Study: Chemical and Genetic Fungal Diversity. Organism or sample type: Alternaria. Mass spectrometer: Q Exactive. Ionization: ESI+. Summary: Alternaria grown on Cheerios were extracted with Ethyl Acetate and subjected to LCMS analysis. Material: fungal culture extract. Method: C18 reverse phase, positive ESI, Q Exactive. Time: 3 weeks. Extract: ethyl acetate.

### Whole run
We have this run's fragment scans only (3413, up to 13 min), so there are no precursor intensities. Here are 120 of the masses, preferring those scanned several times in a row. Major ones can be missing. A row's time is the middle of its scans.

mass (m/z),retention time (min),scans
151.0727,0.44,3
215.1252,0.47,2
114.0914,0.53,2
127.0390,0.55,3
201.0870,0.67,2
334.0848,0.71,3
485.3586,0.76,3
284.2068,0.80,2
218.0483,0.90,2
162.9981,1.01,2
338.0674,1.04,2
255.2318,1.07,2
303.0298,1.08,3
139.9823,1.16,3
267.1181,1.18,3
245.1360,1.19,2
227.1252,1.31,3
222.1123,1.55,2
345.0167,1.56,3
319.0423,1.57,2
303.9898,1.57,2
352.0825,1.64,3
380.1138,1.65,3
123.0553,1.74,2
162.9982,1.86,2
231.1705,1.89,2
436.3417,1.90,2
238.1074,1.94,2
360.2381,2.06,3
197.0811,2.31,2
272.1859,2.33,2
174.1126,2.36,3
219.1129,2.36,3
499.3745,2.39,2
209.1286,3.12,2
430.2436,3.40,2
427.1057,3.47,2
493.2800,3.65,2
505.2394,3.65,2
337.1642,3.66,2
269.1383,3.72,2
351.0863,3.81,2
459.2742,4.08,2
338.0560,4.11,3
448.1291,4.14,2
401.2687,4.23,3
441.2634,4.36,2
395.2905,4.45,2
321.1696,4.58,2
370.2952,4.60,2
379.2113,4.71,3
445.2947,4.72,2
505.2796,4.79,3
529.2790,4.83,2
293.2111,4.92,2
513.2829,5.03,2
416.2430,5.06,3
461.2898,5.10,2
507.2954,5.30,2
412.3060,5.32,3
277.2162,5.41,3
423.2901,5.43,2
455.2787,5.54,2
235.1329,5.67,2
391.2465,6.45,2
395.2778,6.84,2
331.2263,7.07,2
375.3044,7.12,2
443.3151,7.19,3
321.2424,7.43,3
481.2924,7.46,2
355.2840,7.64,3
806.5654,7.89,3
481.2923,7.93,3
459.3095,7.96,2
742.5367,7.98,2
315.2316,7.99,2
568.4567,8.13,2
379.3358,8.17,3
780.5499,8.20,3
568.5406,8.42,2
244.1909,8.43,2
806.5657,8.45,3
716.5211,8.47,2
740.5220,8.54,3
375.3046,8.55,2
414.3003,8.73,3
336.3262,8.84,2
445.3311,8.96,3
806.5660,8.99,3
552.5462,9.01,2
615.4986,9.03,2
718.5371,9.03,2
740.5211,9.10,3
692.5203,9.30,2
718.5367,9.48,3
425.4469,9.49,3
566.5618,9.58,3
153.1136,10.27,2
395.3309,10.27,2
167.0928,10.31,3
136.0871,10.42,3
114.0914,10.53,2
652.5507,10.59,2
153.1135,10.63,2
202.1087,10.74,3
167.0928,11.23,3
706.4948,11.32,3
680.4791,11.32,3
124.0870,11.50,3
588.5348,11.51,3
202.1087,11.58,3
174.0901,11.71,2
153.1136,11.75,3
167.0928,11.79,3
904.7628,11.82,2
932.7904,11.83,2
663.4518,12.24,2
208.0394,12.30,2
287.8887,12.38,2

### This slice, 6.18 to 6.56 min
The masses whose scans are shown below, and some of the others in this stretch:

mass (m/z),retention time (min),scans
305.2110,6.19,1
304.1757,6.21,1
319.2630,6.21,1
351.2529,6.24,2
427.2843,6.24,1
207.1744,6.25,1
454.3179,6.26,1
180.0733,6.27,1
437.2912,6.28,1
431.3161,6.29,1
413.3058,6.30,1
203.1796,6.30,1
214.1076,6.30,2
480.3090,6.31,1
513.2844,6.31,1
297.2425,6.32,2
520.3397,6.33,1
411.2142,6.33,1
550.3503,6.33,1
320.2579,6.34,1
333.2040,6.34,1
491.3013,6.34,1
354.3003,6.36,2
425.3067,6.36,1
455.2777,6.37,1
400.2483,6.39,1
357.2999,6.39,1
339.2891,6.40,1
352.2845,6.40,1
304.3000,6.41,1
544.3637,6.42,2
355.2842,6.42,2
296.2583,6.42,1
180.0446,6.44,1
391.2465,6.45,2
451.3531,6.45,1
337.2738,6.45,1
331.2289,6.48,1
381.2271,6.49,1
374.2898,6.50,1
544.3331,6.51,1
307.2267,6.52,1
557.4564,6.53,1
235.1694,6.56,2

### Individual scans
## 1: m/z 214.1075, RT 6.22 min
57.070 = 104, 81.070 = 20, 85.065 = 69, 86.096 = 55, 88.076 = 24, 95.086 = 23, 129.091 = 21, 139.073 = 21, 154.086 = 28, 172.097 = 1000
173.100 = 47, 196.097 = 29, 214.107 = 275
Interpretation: Assigned ions: 172.097 C8H14NO3+, 57.070 C4H9+. The ion is C10H16NO4+.

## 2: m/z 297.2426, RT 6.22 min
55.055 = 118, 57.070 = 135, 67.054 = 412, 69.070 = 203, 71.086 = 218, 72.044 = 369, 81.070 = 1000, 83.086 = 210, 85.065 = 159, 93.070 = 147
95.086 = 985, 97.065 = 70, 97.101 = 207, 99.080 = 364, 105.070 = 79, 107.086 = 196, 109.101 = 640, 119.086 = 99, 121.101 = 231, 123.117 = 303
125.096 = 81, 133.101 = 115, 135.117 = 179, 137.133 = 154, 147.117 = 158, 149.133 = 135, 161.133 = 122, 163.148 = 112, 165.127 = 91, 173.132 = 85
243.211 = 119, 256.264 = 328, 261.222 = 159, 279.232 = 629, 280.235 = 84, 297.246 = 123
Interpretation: Peaks explained: 109.101 C8H13+, 95.086 C7H11+, 81.070 C6H9+. The ion is C18H33O3+.

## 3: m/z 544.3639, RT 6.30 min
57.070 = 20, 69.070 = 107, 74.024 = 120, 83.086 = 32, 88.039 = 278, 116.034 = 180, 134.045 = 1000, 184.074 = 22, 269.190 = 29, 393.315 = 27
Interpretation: Best ion formula, uncertain: C32H50NO6+. A better scan would help confirm this.

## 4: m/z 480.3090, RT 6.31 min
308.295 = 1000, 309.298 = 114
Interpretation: Tentatively GP-NAE 18:1, CCCCCCCCC=CCCCCCCCC(=O)NCCOP(=O)(O)OCC(O)CO or a related isomer (C23H46NO7P, [M+H]+). Likely class: Glycerophospholipids.

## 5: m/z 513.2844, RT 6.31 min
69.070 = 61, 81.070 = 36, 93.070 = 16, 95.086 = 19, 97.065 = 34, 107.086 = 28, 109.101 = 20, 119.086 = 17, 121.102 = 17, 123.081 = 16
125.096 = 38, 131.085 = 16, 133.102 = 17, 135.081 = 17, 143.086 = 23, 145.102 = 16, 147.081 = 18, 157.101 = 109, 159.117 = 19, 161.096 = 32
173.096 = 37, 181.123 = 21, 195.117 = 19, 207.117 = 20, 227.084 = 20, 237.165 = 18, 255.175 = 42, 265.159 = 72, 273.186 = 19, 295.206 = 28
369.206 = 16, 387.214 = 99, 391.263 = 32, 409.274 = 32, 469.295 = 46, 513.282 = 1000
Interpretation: Precursor loses CO2 to 469.295. Best ion formula, uncertain: C28H42NaO7+. A better scan would help confirm this.

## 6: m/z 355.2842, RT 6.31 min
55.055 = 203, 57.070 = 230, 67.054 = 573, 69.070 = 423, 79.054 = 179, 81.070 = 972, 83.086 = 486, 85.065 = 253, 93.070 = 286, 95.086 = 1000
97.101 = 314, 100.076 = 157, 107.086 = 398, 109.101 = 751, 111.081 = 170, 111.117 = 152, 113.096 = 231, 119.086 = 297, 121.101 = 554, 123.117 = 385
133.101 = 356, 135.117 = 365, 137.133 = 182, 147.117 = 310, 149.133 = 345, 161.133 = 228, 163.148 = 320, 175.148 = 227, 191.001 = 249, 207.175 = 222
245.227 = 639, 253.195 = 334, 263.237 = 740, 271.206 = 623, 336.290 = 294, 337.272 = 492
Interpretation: Fragment formulas: 263.237 C18H31O+, 109.101 C8H13+, 95.086 C7H11+, 81.070 C6H9+. Ion C21H39O4+, likely [M+H]+ of C21H38O4; structure open.

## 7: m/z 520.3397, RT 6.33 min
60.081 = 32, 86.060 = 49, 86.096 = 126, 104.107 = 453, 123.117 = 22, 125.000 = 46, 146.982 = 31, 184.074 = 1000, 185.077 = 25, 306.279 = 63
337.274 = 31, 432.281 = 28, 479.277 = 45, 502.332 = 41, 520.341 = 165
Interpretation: Assigned ions: 184.074 C5H15NO4P+, 104.107 C5H14NO+, 86.096 C5H12N+. Ion C26H51NO7P+, likely [M+H]+ of C26H50NO7P; structure open. Likely class: Glycerophospholipids.

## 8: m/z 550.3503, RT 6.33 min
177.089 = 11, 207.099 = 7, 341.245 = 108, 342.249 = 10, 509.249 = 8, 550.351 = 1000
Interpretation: Ion C32H49NNaO5+, likely [M+Na]+ of C32H49NO5; structure open. This ion alone may not settle the call.

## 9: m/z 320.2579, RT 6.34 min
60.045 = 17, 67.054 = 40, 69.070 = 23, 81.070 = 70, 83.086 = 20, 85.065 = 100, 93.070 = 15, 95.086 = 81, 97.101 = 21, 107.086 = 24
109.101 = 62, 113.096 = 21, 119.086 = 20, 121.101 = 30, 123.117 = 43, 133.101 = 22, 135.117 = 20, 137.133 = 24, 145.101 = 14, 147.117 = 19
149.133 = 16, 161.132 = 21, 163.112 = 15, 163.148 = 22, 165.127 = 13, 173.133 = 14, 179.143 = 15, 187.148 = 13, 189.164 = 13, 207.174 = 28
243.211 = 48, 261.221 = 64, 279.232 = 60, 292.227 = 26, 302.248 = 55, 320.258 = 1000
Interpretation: Assigned ions: 95.086 C7H11+, 85.065 C5H9O+. The ion is C20H34NO2+.

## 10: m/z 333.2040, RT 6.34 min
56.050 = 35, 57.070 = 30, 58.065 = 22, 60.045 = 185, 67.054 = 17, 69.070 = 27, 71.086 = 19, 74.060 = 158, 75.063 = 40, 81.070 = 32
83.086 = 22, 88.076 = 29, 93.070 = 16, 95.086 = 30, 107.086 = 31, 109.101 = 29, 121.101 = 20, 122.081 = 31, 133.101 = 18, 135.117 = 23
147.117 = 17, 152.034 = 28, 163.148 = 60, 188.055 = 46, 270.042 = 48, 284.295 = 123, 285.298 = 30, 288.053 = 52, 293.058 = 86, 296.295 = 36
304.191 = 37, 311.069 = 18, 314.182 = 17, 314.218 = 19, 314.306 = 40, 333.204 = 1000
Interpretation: Best ion formula, uncertain: C18H30NaO4+. A better scan would help confirm this.

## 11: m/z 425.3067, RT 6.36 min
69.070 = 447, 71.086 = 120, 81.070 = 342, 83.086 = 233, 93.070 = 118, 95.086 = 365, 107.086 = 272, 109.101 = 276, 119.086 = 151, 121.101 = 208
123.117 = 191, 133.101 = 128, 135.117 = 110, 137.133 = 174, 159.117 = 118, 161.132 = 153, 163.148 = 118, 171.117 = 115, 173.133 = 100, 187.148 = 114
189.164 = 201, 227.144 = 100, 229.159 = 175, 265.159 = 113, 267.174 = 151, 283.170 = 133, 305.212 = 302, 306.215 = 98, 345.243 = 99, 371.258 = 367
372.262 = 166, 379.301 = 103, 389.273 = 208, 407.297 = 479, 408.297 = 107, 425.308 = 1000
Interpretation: Precursor loses H2O to 407.297, CH2O2 to 379.301. Fragments with one fitting formula: 109.101 C8H13+, 107.086 C8H11+, 95.086 C7H11+, 81.070 C6H9+, 69.070 C5H9+.

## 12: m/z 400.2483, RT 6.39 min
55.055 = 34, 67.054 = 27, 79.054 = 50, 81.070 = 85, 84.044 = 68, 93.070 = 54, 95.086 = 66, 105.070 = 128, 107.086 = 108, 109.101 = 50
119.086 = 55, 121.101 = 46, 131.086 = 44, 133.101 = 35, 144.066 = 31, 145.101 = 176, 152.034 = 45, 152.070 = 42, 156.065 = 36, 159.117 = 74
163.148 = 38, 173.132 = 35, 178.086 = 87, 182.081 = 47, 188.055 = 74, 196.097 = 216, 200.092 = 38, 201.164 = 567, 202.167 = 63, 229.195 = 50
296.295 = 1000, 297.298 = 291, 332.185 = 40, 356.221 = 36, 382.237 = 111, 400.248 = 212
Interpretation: Precursor loses H2O to 382.237. Fragments: 201.164 C15H21+, 196.097 C10H14NO3+, 145.101 C11H13+. Ion C24H34NO4+, likely [M+H]+ of C24H33NO4; structure open.
Ranked candidates for C24H33NO4 [M+H]+:
- 0.26 CC=CC=CC1C=CC2CC(C)CCC2C1(C)C(=O)C1C(=O)NC(C(C)O)C1=O
- 0.16 CC=CC=CC1C=CC2CC(C)CCC2C1(C)C(O)=C1C(=O)C(CO)N(C)C1=O
- 0.58 something else

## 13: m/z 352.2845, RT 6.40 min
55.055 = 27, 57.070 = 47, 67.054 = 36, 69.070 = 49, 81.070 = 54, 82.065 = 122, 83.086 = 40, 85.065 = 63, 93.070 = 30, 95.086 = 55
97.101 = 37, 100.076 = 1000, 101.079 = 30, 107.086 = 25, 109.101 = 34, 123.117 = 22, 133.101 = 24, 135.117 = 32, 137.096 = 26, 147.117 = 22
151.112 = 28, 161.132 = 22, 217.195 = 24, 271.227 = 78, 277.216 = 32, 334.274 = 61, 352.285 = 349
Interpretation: Fragment formulas: 100.076 C5H10NO+, 82.065 C5H8N+. Ion C21H38NO3+, likely [M+H]+ of C21H37NO3; structure open.

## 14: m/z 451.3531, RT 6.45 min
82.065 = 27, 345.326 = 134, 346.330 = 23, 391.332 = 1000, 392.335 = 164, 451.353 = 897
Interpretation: Ion C26H47N2O4+, likely [M+H]+ of C26H46N2O4; structure open.

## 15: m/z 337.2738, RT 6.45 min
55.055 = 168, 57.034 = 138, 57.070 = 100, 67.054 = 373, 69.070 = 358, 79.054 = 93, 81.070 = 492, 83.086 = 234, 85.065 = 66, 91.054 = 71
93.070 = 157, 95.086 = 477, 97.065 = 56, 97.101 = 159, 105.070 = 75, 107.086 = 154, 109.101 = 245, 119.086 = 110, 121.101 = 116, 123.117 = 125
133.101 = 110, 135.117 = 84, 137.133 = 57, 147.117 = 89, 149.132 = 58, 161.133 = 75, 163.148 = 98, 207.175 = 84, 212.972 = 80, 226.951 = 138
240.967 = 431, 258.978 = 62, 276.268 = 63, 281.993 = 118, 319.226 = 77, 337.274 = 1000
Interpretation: Fragments: 95.086 C7H11+, 81.070 C6H9+, 67.054 C5H7+. Tentatively the lipid MG 18:2 (C21H38O4, [M+H-H2O]+).

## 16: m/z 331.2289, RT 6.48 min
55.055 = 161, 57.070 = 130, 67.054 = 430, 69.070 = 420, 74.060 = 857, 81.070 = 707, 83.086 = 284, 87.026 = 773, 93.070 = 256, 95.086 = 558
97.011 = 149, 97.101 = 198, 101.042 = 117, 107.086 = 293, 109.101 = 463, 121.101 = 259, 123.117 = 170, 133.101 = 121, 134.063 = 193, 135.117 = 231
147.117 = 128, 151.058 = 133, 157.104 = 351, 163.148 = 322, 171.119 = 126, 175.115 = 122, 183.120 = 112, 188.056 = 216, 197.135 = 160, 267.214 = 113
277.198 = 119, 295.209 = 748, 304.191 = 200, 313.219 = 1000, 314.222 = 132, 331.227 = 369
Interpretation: Precursor loses H2O to 313.219, 2 H2O to 295.209, 3 H2O to 277.198, CH2O2 + H2O to 267.214. Ion C18H35O3S+, likely [M+H]+ of C18H34O3S; structure open. A better scan would help confirm this.

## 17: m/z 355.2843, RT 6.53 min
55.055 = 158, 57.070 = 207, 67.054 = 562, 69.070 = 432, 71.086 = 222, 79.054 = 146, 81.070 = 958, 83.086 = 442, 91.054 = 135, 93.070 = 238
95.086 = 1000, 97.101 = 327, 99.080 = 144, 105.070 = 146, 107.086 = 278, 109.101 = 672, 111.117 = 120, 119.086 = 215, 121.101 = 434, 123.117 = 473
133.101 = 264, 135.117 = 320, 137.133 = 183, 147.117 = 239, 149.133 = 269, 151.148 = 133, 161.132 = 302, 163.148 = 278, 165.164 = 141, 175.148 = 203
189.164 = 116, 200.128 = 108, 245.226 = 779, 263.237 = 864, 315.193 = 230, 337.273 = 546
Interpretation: Precursor loses H2O to 337.273. Fragments: 263.237 C18H31O+, 245.226 C18H29+, 95.086 C7H11+, 81.070 C6H9+. Ion C21H39O4+, likely [M+H]+ of C21H38O4; structure open.

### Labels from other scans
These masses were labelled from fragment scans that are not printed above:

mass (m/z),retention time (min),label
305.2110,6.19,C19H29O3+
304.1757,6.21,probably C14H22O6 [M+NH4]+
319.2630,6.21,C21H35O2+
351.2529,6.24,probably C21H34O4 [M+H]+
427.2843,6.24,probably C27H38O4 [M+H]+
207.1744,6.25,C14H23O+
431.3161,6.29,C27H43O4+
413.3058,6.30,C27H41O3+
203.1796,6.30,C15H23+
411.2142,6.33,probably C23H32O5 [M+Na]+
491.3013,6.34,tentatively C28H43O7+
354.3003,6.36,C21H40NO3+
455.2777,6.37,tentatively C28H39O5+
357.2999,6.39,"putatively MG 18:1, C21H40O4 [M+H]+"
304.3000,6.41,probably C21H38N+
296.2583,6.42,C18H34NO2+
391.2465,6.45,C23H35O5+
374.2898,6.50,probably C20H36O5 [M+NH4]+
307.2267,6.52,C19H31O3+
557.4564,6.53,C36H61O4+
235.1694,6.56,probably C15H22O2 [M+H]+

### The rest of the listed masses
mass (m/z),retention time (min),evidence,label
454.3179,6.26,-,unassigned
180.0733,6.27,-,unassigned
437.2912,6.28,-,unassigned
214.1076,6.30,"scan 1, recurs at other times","C10H16NO4+ (perhaps background, or a peak's tail)"
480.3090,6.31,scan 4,"tentatively GP-NAE 18:1 or an isomer, C23H46NO7P [M+H]+"
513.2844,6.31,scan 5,tentatively C28H42NaO7+
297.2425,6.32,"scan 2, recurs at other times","C18H33O3+ (perhaps background, or a peak's tail)"
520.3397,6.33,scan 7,probably C26H50NO7P [M+H]+
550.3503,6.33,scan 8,probably C32H49NO5 [M+Na]+
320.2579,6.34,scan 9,C20H34NO2+
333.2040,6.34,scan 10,tentatively C18H30NaO4+
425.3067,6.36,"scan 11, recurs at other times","unassigned (perhaps background, or a peak's tail)"
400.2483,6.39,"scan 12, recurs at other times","probably C24H33NO4 [M+H]+ (perhaps background, or a peak's tail)"
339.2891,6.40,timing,probably [M+H-H2O]+ of the molecule that gives 357.2999 (putatively MG 18:1)
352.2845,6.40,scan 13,probably C21H37NO3 [M+H]+
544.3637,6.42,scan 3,tentatively C32H50NO6+
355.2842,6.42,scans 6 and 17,probably C21H38O4 [M+H]+
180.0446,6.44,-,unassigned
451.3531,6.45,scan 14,probably C26H46N2O4 [M+H]+
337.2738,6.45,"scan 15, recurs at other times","tentatively MG 18:2, C21H38O4 [M+H-H2O]+ (perhaps background, or a peak's tail)"
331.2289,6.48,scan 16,probably C18H34O3S [M+H]+
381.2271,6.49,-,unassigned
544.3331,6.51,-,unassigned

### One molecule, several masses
- At 6.39 min, 2 masses probably come from one molecule, putatively MG 18:1 (C21H40O4): 357.2999 [M+H]+ and 339.2891 [M+H-H2O]+.